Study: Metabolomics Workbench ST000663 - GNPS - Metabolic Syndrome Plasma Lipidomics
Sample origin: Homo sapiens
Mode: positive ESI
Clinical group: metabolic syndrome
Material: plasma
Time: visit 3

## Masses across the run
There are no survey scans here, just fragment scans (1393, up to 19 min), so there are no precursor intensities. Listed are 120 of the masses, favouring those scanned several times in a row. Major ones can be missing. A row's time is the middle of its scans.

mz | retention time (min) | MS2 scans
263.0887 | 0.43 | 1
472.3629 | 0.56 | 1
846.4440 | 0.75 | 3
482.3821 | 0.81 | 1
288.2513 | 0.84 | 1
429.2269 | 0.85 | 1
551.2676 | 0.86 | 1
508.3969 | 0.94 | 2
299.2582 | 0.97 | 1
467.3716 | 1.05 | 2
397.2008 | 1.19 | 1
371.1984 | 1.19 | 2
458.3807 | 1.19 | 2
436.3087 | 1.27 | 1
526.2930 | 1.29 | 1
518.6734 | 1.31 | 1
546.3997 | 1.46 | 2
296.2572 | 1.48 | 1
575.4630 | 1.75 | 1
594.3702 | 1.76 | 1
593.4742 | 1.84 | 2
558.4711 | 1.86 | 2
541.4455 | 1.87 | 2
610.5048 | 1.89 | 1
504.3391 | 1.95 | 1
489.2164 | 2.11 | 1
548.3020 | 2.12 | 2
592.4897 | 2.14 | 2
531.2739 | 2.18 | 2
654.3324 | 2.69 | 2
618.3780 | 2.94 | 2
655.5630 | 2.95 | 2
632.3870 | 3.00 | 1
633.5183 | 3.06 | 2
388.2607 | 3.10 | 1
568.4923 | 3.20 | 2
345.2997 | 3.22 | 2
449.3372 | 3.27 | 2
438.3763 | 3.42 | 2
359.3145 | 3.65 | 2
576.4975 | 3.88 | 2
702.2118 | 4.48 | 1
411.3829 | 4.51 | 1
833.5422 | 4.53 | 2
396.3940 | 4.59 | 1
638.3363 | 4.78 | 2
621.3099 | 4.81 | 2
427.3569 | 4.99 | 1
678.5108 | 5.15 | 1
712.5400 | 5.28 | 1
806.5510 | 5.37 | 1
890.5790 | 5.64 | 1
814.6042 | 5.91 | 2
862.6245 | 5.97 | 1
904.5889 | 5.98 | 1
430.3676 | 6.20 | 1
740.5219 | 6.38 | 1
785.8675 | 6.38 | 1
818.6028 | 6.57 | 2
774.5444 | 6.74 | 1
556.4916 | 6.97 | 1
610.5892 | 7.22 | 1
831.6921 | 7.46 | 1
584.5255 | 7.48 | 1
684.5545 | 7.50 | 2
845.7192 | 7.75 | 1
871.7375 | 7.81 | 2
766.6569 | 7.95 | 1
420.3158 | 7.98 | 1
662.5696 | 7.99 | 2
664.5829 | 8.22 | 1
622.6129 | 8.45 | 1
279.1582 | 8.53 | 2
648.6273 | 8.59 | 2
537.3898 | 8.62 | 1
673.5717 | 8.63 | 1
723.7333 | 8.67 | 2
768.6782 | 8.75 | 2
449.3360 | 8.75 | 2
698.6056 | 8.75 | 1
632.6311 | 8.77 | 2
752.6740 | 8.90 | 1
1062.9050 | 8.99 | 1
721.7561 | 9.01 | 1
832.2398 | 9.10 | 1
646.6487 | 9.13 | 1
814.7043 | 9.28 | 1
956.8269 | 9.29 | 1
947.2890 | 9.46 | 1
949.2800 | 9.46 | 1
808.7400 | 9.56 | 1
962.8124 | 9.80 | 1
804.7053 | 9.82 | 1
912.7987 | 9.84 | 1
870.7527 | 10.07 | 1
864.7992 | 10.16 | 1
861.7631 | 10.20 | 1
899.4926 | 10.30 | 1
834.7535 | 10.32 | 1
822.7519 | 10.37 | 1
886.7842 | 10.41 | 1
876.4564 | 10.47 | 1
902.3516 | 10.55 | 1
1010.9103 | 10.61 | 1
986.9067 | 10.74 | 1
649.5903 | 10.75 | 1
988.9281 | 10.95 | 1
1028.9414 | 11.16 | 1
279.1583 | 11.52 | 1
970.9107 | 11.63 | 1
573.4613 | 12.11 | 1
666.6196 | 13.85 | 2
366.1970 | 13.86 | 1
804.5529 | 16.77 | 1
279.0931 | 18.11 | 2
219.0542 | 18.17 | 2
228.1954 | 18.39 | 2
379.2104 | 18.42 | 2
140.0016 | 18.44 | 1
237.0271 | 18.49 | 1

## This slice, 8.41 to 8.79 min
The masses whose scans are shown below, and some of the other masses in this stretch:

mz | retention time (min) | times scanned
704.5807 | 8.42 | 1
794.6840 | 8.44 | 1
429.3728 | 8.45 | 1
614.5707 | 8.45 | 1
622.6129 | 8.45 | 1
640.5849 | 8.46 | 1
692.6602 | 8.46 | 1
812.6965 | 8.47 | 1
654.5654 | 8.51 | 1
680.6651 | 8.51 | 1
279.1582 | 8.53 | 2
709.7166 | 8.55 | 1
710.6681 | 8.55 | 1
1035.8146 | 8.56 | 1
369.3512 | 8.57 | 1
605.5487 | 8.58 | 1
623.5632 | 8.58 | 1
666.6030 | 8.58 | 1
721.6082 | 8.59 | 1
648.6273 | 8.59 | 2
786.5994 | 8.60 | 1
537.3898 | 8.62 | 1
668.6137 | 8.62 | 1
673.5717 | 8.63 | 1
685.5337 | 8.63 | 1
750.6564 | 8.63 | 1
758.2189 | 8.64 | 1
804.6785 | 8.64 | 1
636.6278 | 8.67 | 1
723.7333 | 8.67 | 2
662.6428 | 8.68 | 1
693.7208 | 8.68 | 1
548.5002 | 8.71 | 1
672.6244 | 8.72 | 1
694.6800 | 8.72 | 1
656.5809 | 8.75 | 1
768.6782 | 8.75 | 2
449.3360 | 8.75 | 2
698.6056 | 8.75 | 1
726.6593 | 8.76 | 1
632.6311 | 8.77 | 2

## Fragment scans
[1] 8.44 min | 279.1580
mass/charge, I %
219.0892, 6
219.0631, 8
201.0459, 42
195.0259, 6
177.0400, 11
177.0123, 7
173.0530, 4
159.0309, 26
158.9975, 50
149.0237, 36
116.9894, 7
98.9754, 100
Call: Reads as calcium adduct ion (CaC10H27N2O4+).

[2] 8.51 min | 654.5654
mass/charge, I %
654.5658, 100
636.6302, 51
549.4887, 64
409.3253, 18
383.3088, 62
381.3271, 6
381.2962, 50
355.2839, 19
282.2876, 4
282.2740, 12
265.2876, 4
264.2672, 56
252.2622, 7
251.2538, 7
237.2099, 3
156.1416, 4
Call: Ion formula probably C39H76NO6+. A better scan would help confirm this.

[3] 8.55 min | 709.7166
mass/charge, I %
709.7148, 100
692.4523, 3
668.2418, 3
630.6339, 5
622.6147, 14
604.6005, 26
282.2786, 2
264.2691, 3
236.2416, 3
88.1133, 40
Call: Low-mass fragments fit 88.1133 C5H14N+. Ranked ion formulas (unconfirmed): C45H93N2O3+ 0.22. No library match.

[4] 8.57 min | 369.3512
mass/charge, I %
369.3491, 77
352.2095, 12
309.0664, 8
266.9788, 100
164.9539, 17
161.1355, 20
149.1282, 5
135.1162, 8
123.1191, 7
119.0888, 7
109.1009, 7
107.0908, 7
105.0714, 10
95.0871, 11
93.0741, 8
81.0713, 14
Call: Ion formula probably C27H45+. A better scan would help confirm this.

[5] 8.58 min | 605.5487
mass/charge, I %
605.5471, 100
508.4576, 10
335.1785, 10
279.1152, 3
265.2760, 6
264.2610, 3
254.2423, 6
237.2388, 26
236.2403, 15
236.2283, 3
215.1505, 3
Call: Composition C39H73O4+; not identified further. Another ion of the same compound would help confirm this.

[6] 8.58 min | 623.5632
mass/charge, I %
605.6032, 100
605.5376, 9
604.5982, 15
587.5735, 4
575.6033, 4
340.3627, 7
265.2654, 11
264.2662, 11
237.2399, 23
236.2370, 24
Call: Composition C39H75O5+; not identified further. Much of the strong signal is not assigned to this ion.

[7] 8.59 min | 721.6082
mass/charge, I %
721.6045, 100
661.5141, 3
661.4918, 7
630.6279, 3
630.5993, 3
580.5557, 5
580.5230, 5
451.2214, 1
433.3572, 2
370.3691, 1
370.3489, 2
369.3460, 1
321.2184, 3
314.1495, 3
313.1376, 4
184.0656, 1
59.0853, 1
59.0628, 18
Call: Ion formula probably C43H81N2O6+. Another ion of the same compound would help confirm this.

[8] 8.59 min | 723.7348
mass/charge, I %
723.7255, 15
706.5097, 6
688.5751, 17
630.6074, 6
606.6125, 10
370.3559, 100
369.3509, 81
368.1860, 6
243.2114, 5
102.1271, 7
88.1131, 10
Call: Low-mass fragments fit 102.1271 C6H16N+, 88.1131 C5H14N+. Ranked ion formulas (unconfirmed): C46H95N2O3+ 0.20. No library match.

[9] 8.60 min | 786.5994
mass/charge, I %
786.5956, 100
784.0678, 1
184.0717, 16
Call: Ion formula probably C44H85NO8P+. A better scan would help confirm this.

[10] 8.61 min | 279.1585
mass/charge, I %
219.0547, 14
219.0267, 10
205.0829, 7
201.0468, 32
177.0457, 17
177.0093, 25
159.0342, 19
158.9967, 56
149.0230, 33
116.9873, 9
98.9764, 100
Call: Reads as calcium adduct ion (CaC10H27N2O4+).

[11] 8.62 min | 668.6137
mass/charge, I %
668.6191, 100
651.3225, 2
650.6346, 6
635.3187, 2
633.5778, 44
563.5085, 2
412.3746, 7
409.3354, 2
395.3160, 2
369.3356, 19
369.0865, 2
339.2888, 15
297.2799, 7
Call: Level 3: DG 18:1_20:0 | C41H78O5 | [M+NH4]+.
Annotated peaks: 668.6191 C41H82NO5+ precursor; 633.5778 C41H77O4+ loss of H2O + NH3; 369.3356 C23H45O3+; 339.2888 C21H39O3+; 297.2799 C19H37O2+

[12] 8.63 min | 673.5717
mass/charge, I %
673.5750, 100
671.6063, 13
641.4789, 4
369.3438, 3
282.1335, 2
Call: Comes out with scan 11, and the two masses fit one molecule, C41H78O5, as [M+NH4]+ there and [M+Na]+ here. So this ion is probably C41H78NaO5+.

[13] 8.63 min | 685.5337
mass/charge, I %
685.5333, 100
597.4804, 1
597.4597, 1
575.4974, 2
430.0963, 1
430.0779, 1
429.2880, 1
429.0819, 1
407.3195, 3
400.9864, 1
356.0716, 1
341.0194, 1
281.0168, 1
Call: Ion formula probably C41H74NaO6+. Another ion of the same compound would help confirm this.

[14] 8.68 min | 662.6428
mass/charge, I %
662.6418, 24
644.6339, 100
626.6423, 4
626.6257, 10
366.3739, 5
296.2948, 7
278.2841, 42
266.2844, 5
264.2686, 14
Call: A weak lead: Cer 43:2;O2, C43H83NO3, [M+H]+.
Annotated peaks: 662.6418 C43H84NO3+ precursor; 644.6339 C43H82NO2+ loss of H2O; 626.6257 C43H80NO+ loss of 2 H2O; 366.3739 C24H48NO+; 296.2948 C19H38NO+; 278.2841 C19H36N+; 266.2844 C18H36N+; 264.2686 C18H34N+

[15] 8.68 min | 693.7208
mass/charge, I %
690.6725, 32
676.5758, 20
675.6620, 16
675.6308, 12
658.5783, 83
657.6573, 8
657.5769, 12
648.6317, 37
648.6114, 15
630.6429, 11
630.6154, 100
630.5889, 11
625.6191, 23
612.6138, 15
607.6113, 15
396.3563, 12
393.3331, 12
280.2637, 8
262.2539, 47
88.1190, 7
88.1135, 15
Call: Reads as inorganic or metal-containing ion. A better scan would help confirm this.

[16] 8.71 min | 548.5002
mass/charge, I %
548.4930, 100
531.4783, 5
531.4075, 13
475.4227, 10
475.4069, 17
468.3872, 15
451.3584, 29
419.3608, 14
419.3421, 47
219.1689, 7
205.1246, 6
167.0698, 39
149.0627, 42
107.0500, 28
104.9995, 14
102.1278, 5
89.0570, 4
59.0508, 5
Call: Low-mass fragments fit 107.0500 C7H7O+, 102.1278 C6H16N+. Formula: undetermined. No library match.

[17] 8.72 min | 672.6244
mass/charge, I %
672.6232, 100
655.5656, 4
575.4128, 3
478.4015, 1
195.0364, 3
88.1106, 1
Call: Composition C42H83NNaO3+; not identified further. Another ion of the same compound would help confirm this.

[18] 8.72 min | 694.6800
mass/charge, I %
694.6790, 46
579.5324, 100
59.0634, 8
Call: Reads as inorganic or metal-containing ion.

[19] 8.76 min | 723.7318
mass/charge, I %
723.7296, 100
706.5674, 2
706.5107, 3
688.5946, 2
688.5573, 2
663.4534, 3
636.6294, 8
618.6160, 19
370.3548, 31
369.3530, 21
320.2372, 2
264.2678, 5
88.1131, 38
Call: Low-mass fragments fit 88.1131 C5H14N+. Ranked ion formulas (unconfirmed): C46H95N2O3+ 0.42. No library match.

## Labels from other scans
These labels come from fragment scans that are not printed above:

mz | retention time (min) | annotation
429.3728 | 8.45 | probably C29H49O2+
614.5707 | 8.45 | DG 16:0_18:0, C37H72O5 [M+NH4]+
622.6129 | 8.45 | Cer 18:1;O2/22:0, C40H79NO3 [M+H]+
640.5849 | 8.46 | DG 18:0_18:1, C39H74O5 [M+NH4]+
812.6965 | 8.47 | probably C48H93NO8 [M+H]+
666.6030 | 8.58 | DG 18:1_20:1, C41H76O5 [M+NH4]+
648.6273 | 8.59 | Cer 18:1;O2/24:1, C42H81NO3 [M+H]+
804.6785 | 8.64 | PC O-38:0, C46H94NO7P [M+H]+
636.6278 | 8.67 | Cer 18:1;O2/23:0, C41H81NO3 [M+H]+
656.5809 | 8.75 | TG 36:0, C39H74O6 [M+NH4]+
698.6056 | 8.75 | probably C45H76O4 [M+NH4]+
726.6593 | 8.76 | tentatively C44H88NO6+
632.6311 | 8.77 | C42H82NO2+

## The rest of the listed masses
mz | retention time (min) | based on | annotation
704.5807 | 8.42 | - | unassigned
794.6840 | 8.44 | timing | probably [M+H-H2O]+ of the molecule that gives 812.6965 (C48H93NO8)
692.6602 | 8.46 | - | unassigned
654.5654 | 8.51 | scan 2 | tentatively C39H76NO6+
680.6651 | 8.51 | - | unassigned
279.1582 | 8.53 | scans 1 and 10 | probably a calcium adduct ion
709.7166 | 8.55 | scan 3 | unassigned
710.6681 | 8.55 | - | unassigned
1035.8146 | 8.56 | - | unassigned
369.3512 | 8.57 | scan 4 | tentatively C27H45+
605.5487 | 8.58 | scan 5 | probably C39H73O4+
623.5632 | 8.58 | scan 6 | probably C39H75O5+ (the spectrum may be mixed)
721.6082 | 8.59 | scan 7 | tentatively C43H81N2O6+
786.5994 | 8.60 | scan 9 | tentatively C44H85NO8P+
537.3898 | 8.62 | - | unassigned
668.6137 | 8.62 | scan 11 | DG 18:1_20:0, C41H78O5 [M+NH4]+
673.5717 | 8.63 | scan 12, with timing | probably [M+Na]+ of the molecule that gives 668.6137 (DG 18:1_20:0)
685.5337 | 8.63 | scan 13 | tentatively C41H74NaO6+
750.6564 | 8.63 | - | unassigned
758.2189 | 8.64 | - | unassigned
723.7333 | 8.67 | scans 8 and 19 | unassigned
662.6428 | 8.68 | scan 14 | tentatively Cer 43:2;O2, C43H83NO3 [M+H]+
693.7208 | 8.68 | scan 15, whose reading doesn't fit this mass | unassigned
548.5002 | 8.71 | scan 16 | unassigned
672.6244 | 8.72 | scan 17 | probably C42H83NNaO3+
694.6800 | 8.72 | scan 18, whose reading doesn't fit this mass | unassigned
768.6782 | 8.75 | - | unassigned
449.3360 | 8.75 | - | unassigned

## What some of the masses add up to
- At 8.47 min, 2 masses probably come from one molecule, C48H93NO8: 812.6965 [M+H]+ and 794.6840 [M+H-H2O]+.
- At 8.62 min, 2 masses probably come from one molecule, DG 18:1_20:0 (C41H78O5): 668.6137 [M+NH4]+ and 673.5717 [M+Na]+.